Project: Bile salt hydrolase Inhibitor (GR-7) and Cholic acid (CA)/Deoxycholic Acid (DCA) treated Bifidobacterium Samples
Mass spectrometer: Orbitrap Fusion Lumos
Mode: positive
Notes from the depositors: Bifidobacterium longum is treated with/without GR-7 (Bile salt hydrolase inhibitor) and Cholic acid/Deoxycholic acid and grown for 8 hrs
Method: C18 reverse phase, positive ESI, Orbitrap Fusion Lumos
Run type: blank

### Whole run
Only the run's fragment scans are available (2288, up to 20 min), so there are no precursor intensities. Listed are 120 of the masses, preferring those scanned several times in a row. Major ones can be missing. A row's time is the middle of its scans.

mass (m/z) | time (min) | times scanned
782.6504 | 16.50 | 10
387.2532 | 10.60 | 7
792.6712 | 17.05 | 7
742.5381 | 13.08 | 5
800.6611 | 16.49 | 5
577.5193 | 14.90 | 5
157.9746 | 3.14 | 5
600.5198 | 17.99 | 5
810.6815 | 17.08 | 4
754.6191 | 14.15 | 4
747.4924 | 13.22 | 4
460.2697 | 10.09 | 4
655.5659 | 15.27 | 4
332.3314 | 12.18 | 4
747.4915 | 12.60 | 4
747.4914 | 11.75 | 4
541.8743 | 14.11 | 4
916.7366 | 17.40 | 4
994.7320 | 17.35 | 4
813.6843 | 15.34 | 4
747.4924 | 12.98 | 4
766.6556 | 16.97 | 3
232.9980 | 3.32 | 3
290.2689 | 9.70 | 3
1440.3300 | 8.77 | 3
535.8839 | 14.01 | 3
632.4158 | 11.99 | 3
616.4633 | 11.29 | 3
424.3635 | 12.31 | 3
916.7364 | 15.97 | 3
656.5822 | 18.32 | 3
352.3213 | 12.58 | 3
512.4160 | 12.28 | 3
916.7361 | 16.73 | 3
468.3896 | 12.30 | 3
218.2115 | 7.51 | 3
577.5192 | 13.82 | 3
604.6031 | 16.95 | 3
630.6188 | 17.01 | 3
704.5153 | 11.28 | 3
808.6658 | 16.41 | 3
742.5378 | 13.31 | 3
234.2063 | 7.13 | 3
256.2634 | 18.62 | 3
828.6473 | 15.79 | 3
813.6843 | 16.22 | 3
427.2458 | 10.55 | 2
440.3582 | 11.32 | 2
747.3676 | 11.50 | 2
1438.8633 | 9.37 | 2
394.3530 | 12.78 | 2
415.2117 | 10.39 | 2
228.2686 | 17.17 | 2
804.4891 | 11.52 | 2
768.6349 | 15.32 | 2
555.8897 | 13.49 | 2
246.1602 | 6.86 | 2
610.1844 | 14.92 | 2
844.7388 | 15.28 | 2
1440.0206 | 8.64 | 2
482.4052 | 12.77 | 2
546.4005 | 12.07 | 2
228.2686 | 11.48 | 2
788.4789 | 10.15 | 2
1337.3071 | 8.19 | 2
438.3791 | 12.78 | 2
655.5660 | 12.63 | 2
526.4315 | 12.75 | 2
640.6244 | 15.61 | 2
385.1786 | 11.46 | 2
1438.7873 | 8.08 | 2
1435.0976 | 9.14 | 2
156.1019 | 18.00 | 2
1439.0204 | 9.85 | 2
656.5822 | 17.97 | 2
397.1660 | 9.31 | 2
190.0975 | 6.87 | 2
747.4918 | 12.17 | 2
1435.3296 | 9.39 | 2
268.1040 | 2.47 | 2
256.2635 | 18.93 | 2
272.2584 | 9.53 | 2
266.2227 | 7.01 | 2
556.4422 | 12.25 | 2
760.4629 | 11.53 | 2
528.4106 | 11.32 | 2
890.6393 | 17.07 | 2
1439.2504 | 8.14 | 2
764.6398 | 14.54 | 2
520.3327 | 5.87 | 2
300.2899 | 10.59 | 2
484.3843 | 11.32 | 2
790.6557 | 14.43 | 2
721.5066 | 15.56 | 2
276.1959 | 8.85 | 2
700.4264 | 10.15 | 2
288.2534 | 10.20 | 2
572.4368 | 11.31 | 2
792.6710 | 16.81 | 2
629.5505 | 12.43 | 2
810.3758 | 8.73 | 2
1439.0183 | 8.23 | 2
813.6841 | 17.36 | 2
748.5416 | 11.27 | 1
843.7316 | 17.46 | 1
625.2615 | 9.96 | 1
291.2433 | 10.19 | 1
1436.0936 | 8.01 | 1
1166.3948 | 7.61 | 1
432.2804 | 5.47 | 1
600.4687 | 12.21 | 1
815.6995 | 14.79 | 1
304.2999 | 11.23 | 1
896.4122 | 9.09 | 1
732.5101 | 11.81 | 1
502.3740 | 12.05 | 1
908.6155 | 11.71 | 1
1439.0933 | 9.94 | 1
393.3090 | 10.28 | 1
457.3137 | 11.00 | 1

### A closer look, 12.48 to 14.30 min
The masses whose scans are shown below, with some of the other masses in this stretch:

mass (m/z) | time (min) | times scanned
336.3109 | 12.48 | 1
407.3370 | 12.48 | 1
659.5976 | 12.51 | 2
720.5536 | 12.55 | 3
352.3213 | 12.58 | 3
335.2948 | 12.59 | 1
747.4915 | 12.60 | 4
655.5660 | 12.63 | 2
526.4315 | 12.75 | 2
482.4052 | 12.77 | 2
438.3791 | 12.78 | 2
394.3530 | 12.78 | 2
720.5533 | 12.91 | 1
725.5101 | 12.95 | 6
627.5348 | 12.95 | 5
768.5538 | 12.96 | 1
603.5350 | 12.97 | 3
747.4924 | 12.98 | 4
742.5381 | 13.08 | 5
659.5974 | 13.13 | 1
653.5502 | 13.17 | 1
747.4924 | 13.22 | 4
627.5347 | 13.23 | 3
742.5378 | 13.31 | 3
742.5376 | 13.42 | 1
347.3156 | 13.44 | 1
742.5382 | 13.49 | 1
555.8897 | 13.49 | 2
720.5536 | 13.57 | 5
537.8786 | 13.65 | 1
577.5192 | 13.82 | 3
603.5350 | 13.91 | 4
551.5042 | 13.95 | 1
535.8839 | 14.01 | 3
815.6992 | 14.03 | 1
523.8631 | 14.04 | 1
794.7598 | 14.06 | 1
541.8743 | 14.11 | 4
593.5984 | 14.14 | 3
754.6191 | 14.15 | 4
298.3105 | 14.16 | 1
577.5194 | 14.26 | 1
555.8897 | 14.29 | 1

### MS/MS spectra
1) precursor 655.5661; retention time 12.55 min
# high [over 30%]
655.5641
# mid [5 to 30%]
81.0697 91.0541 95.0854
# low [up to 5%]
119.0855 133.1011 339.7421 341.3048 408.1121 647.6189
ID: Ion formula probably C43H75O4+.

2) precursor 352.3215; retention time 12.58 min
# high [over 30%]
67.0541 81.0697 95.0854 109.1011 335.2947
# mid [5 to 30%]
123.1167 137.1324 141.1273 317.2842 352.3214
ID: Tentatively the lipid FA 22:3 (C22H38O2, [M+NH4]+). (p = 0.50).
Assigned peaks: m/z 352.3214 C22H42NO2+ (precursor) | m/z 335.2947 C22H39O2+ loss of NH3 | m/z 317.2842 C22H37O+ loss of H2O + NH3 | m/z 141.1273 C9H17O+ | m/z 137.1324 C10H17+ | m/z 123.1167 C9H15+ | m/z 109.1011 C8H13+ | m/z 95.0854 C7H11+ | m/z 81.0697 C6H9+ | m/z 67.0541 C5H7+

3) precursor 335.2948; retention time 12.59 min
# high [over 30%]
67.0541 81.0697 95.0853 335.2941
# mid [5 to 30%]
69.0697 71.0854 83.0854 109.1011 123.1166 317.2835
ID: Comes out with scan 2, and the two masses fit one molecule, C22H38O2, as [M+NH4]+ there and [M+H]+ here. So this ion is probably C22H39O2+.
Assigned peaks: m/z 335.2941 C22H39O2+ (precursor) | m/z 317.2835 C22H37O+ loss of H2O | m/z 123.1166 C9H15+ | m/z 109.1011 C8H13+ | m/z 95.0853 C7H11+ | m/z 83.0854 C6H11+ | m/z 81.0697 C6H9+ | m/z 71.0854 C5H11+ | m/z 69.0697 C5H9+ | m/z 67.0541 C5H7+

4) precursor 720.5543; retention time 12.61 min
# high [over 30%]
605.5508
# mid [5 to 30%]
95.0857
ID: Ion formula C39H79NO8P+; adduct and structure open. (p = 1.00).
Assigned peaks: m/z 95.0857 C7H11+

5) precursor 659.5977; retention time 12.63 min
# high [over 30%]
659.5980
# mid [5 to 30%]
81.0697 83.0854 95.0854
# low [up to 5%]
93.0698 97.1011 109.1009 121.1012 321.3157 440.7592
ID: Ion formula C43H79O4+; adduct and structure open. (p = 1.00).
Assigned peaks: m/z 659.5980 C43H79O4+ (precursor) | m/z 321.3157 C22H41O+ | m/z 121.1012 C9H13+ | m/z 109.1009 C8H13+ | m/z 97.1011 C7H13+ | m/z 95.0854 C7H11+ | m/z 93.0698 C7H9+ | m/z 83.0854 C6H11+ | m/z 81.0697 C6H9+

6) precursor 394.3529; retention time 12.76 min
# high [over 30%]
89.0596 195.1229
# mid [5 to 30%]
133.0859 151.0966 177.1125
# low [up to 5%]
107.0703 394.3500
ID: Likely formula C21H44O5 ([M+NH4]+, ion C21H48NO5+). (p = 0.98).
Candidates for C21H44O5 [M+NH4]+, with the chance of each: 2-[2-[2-(2-tridecoxyethoxy)ethoxy]ethoxy]ethanol, CCCCCCCCCCCCCOCCOCCOCCOCCO 0.13 | 2-[2-[2-(2-tridecan-7-yloxyethoxy)ethoxy]ethoxy]ethanol, CCCCCCC(CCCCCC)OCCOCCOCCOCCO 0.06 | CCCCCCCCCCCC(C)OCCOCCOCCOCCO (in silico) 0.04 | other 0.77
Assigned peaks: m/z 394.3500 C21H48NO5+ (precursor) | m/z 195.1229 C8H19O5+ | m/z 151.0966 C6H15O4+

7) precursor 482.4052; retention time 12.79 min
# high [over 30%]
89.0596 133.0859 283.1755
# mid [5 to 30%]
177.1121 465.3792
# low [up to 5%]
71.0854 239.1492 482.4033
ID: Likely formula C25H52O7 ([M+NH4]+, ion C25H56NO7+). (p = 0.91). Likely class: Organooxygen compounds.
Candidates for C25H52O7 [M+NH4]+, with the chance of each: CCCCCCCCCCCCCOCCOCCOCCOCCOCCOCCO 0.28 | CCCCCCCCCCCC(C)OCCOCCOCCOCCOCCOCCO (in silico) 0.06 | other 0.66
Assigned peaks: m/z 482.4033 C25H56NO7+ (precursor) | m/z 465.3792 C25H53O7+ loss of NH3 | m/z 283.1755 C12H27O7+ | m/z 239.1492 C10H23O6+ | m/z 71.0854 C5H11+

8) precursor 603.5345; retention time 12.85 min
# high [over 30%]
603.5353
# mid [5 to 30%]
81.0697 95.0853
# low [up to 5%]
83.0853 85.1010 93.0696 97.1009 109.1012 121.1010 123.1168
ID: Likely formula C39H72O5 ([M+H-H2O]+, ion C39H71O4+). (p = 0.84).
Assigned peaks: m/z 603.5353 C39H71O4+ (precursor) | m/z 123.1168 C9H15+ | m/z 121.1010 C9H13+ | m/z 109.1012 C8H13+ | m/z 97.1009 C7H13+ | m/z 95.0853 C7H11+ | m/z 93.0696 C7H9+ | m/z 85.1010 C6H13+ | m/z 83.0853 C6H11+ | m/z 81.0697 C6H9+

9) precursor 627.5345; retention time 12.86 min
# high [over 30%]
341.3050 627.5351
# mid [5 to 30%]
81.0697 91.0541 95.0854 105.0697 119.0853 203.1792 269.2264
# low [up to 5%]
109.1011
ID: Ion formula probably C41H71O4+. (p = 0.79).
Assigned peaks: m/z 627.5351 C41H71O4+ (precursor) | m/z 341.3050 C21H41O3+ | m/z 269.2264 C20H29+ | m/z 203.1792 C15H23+ | m/z 119.0853 C9H11+ | m/z 109.1011 C8H13+ | m/z 105.0697 C8H9+ | m/z 95.0854 C7H11+ | m/z 91.0541 C7H7+ | m/z 81.0697 C6H9+

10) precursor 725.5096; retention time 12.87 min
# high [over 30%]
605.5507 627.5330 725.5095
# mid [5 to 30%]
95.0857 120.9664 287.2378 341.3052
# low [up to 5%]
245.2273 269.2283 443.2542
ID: Likely formula C39H75O8P ([M+Na]+, ion C39H75NaO8P+). (p = 0.76).
Assigned peaks: m/z 725.5095 C39H75NaO8P+ (precursor) | m/z 627.5330 C39H72NaO4+ loss of H3PO4 | m/z 341.3052 C21H41O3+ | m/z 95.0857 C7H11+

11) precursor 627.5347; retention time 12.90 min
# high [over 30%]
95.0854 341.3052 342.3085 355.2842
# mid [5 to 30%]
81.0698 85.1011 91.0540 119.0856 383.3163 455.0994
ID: Ion formula probably C41H71O4+. (p = 0.64). Likely class: Glycerolipids.
Assigned peaks: m/z 355.2842 C21H39O4+ | m/z 341.3052 C21H41O3+ | m/z 119.0856 C9H11+ | m/z 95.0854 C7H11+ | m/z 91.0540 C7H7+ | m/z 85.1011 C6H13+ | m/z 81.0698 C6H9+

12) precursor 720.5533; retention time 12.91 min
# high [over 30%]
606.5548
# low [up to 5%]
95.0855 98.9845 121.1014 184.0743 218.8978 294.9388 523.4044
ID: Ion formula C39H79NO8P+; adduct and structure open. This scan alone may not settle the call.

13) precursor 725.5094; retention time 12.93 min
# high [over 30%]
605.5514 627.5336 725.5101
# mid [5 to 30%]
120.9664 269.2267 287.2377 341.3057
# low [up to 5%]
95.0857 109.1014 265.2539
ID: Ion formula probably C39H75NaO8P+.

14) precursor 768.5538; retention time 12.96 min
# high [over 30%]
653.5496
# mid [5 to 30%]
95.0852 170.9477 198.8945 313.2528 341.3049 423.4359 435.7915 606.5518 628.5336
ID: Ion formula probably C43H79NO8P+. (p = 0.90). Likely class: Glycerophospholipids.
Assigned peaks: m/z 341.3049 C21H41O3+ | m/z 313.2528 C22H33O+ | m/z 95.0852 C7H11+

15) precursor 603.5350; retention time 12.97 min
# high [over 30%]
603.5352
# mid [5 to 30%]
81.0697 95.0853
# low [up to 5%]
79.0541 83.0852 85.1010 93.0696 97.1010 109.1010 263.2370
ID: Likely formula C39H72O5 ([M+H-H2O]+, ion C39H71O4+). (p = 0.93).
Assigned peaks: m/z 603.5352 C39H71O4+ (precursor) | m/z 263.2370 C18H31O+ | m/z 109.1010 C8H13+ | m/z 97.1010 C7H13+ | m/z 95.0853 C7H11+ | m/z 93.0696 C7H9+ | m/z 85.1010 C6H13+ | m/z 83.0852 C6H11+ | m/z 81.0697 C6H9+ | m/z 79.0541 C6H7+

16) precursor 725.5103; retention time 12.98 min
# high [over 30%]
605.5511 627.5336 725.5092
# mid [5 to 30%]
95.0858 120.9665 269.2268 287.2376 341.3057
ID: Ion formula probably C39H75NaO8P+.

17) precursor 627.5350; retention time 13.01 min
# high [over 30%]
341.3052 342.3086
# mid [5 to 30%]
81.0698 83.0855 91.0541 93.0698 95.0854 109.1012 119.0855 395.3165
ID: Ion formula probably C41H71O4+. (p = 0.81).
Assigned peaks: m/z 341.3052 C21H41O3+ | m/z 119.0855 C9H11+ | m/z 109.1012 C8H13+ | m/z 95.0854 C7H11+ | m/z 93.0698 C7H9+ | m/z 91.0541 C7H7+ | m/z 83.0855 C6H11+ | m/z 81.0698 C6H9+

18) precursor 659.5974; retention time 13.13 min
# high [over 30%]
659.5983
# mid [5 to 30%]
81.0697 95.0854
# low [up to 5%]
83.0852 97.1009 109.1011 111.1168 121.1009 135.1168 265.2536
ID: Ion formula probably C43H79O4+.
Assigned peaks: m/z 659.5983 C43H79O4+ (precursor) | m/z 135.1168 C10H15+ | m/z 121.1009 C9H13+ | m/z 111.1168 C8H15+ | m/z 109.1011 C8H13+ | m/z 97.1009 C7H13+ | m/z 95.0854 C7H11+ | m/z 83.0852 C6H11+ | m/z 81.0697 C6H9+

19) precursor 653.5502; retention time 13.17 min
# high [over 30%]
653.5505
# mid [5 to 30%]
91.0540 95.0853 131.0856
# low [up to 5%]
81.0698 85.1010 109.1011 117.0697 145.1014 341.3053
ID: Ion formula probably C43H73O4+. (p = 0.73).
Assigned peaks: m/z 653.5505 C43H73O4+ (precursor) | m/z 341.3053 C21H41O3+ | m/z 145.1014 C11H13+ | m/z 131.0856 C10H11+ | m/z 117.0697 C9H9+ | m/z 109.1011 C8H13+ | m/z 95.0853 C7H11+ | m/z 91.0540 C7H7+ | m/z 85.1010 C6H13+ | m/z 81.0698 C6H9+

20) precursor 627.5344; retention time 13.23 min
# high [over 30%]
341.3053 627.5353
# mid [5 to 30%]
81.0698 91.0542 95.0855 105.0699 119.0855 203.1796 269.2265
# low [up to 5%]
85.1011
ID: Likely formula C41H72O5 ([M+H-H2O]+, ion C41H71O4+). (p = 0.94).
Assigned peaks: m/z 627.5353 C41H71O4+ (precursor) | m/z 341.3053 C21H41O3+ | m/z 269.2265 C20H29+ | m/z 203.1796 C15H23+ | m/z 119.0855 C9H11+ | m/z 105.0699 C8H9+ | m/z 95.0855 C7H11+ | m/z 91.0542 C7H7+ | m/z 85.1011 C6H13+ | m/z 81.0698 C6H9+

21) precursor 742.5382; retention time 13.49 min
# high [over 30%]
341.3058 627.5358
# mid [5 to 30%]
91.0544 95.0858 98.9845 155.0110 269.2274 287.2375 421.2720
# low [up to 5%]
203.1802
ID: Ion formula C41H77NO8P+; adduct and structure open. (p = 0.98).
Assigned peaks: m/z 421.2720 C21H42O6P+ | m/z 287.2375 C20H31O+ | m/z 155.0110 C3H8O5P+ | m/z 98.9845 H4O4P+ | m/z 95.0858 C7H11+ | m/z 91.0544 C7H7+

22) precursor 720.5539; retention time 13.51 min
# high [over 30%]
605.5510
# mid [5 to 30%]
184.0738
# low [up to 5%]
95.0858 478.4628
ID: Ion formula C39H79NO8P+; adduct and structure open. (p = 1.00).
Assigned peaks: m/z 184.0738 C5H15NO4P+ | m/z 95.0858 C7H11+

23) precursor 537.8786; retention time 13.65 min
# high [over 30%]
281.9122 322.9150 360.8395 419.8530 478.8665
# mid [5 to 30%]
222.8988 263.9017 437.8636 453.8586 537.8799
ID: Likely inorganic or metal-containing ion. (p = 0.80)

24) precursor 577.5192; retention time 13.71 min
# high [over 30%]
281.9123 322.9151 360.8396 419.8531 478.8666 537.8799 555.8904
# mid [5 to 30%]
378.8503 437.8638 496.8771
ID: Likely inorganic or metal-containing ion. (p = 0.80)

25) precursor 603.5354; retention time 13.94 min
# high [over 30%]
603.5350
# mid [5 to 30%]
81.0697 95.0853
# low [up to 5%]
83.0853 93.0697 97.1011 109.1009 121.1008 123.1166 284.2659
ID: Likely formula C39H72O5 ([M+H-H2O]+, ion C39H71O4+). (p = 0.93). Likely class: Glycerolipids.
Assigned peaks: m/z 603.5350 C39H71O4+ (precursor) | m/z 123.1166 C9H15+ | m/z 121.1008 C9H13+ | m/z 109.1009 C8H13+ | m/z 97.1011 C7H13+ | m/z 95.0853 C7H11+ | m/z 93.0697 C7H9+ | m/z 83.0853 C6H11+ | m/z 81.0697 C6H9+

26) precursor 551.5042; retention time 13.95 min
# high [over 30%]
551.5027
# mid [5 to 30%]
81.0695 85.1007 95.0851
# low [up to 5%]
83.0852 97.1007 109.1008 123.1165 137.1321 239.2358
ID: Ion formula probably C35H67O4+.
Assigned peaks: m/z 551.5027 C35H67O4+ (precursor) | m/z 239.2358 C16H31O+ | m/z 137.1321 C10H17+ | m/z 123.1165 C9H15+ | m/z 109.1008 C8H13+ | m/z 97.1007 C7H13+ | m/z 95.0851 C7H11+ | m/z 85.1007 C6H13+ | m/z 83.0852 C6H11+ | m/z 81.0695 C6H9+

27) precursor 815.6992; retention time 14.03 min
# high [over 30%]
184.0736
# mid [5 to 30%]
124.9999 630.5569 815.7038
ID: SM 42:1;O2, C47H95N2O6P, [M+H]+; sphingomyelin by its class-specific fragments.
Assigned peaks: m/z 815.7038 C47H96N2O6P+ (precursor) | m/z 630.5569 C37H77NO4P+ | m/z 184.0736 C5H15NO4P+ | m/z 124.9999 C2H6O4P+

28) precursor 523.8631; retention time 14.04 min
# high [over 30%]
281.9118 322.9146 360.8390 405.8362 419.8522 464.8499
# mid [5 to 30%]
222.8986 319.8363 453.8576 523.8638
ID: Likely inorganic or metal-containing ion. (p = 0.80)

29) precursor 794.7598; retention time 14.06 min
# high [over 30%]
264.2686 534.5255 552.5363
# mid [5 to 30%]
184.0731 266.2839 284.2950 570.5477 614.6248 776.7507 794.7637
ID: Ion formula C50H100NO5+; adduct and structure open.

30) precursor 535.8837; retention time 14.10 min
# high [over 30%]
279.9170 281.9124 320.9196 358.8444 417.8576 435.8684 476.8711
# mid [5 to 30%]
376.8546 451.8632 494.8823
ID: Likely inorganic or metal-containing ion. (p = 0.80)

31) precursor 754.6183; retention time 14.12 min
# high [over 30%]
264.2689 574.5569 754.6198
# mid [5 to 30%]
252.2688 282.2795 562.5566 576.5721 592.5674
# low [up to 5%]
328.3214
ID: The fragments point to hexosylceramide: HexCer 18:1;O2/20:1, C44H83NO8, [M+H]+.
Assigned peaks: m/z 754.6198 C44H84NO8+ (precursor) | m/z 576.5721 C38H74NO2+ | m/z 562.5566 C37H72NO2+ | m/z 328.3214 C20H42NO2+ | m/z 282.2795 C18H36NO+ | m/z 264.2689 C18H34N+ | m/z 252.2688 C17H34N+

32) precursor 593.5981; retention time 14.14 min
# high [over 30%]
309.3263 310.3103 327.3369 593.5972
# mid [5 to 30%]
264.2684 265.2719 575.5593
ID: Tentatively CCCCCCCCCCCCCCCCCC(=O)NCCNC(=O)CCCCCCCCCCCCCCCCC or a related isomer (C38H76N2O2, [M+H]+). (p = 0.60).
Assigned peaks: m/z 593.5972 C38H77N2O2+ (precursor) | m/z 327.3369 C20H43N2O+ | m/z 310.3103 C20H40NO+ | m/z 309.3263 C20H41N2+ | m/z 264.2684 C18H34N+

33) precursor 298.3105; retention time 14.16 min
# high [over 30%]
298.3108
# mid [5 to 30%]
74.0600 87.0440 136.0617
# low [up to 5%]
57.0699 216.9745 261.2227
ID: Ion formula probably C19H40NO+.

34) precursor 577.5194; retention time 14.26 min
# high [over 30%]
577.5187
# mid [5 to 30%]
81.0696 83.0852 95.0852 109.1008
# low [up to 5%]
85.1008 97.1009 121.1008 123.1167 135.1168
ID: Ion formula C37H69O4+; adduct and structure open. (p = 1.00).
Assigned peaks: m/z 577.5187 C37H69O4+ (precursor) | m/z 135.1168 C10H15+ | m/z 123.1167 C9H15+ | m/z 121.1008 C9H13+ | m/z 109.1008 C8H13+ | m/z 97.1009 C7H13+ | m/z 95.0852 C7H11+ | m/z 85.1008 C6H13+ | m/z 83.0852 C6H11+ | m/z 81.0696 C6H9+

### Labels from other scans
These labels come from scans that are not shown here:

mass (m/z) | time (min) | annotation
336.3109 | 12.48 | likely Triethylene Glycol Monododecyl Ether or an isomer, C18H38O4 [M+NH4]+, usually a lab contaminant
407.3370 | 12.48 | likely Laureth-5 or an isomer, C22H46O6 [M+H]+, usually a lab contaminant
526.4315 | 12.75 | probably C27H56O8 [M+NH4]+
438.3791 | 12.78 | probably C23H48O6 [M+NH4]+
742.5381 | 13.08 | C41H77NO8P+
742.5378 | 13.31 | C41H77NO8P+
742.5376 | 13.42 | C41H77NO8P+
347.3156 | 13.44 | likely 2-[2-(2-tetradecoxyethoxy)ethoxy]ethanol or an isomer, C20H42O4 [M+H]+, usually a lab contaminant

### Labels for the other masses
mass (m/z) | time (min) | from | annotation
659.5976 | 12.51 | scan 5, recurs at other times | C43H79O4+ (perhaps background, or a peak's tail)
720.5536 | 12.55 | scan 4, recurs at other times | C39H79NO8P+ (perhaps background, or a peak's tail)
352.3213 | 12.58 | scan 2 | tentatively FA 22:3, C22H38O2 [M+NH4]+
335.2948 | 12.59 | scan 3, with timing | probably [M+H]+ of the molecule that gives 352.3213 (tentatively FA 22:3)
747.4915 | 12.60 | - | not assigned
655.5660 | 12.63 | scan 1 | tentatively C43H75O4+
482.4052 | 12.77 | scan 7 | probably C25H52O7 [M+NH4]+
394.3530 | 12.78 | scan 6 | probably C21H44O5 [M+NH4]+
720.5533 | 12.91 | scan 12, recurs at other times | probably C39H79NO8P+ (perhaps background, or a peak's tail)
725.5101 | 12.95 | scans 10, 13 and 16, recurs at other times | probably C39H75O8P [M+Na]+ (perhaps background, or a peak's tail)
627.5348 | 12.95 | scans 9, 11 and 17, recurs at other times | tentatively C41H71O4+ (perhaps background, or a peak's tail)
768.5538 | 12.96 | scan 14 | tentatively C43H79NO8P+
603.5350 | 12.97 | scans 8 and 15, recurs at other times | probably C39H72O5 [M+H-H2O]+ (perhaps background, or a peak's tail)
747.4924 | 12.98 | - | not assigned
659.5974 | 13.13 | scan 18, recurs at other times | tentatively C43H79O4+ (perhaps background, or a peak's tail)
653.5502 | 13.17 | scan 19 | tentatively C43H73O4+
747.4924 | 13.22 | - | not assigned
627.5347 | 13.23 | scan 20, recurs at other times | probably C41H72O5 [M+H-H2O]+ (perhaps background, or a peak's tail)
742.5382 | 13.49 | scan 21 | C41H77NO8P+
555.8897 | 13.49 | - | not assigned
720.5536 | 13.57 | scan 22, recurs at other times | C39H79NO8P+ (perhaps background, or a peak's tail)
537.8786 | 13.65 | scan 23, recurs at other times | probably an inorganic or metal-containing ion (perhaps background, or a peak's tail)
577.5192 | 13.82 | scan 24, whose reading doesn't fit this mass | not assigned
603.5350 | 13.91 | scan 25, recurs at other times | probably C39H72O5 [M+H-H2O]+ (perhaps background, or a peak's tail)
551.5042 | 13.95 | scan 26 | tentatively C35H67O4+
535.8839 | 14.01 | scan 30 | probably an inorganic or metal-containing ion
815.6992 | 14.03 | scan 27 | SM 42:1;O2, C47H95N2O6P [M+H]+
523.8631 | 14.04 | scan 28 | probably an inorganic or metal-containing ion
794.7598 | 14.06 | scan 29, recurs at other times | probably C50H100NO5+ (perhaps background, or a peak's tail)
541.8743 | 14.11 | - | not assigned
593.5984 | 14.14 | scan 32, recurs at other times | tentatively CCCCCCCCCCCCCCCCCC(=O)NCCNC(=O)CCCCCCCCCCCCCCCCC or an isomer, C38H76N2O2 [M+H]+, usually a lab contaminant (perhaps background, or a peak's tail)
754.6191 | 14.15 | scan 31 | HexCer 18:1;O2/20:1, C44H83NO8 [M+H]+
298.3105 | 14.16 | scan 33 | tentatively C19H40NO+
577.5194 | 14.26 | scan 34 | C37H69O4+
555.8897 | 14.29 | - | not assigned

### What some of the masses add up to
- At 12.58 min, 2 masses probably come from one molecule, tentatively FA 22:3 (C22H38O2): 352.3213 [M+NH4]+ and 335.2948 [M+H]+.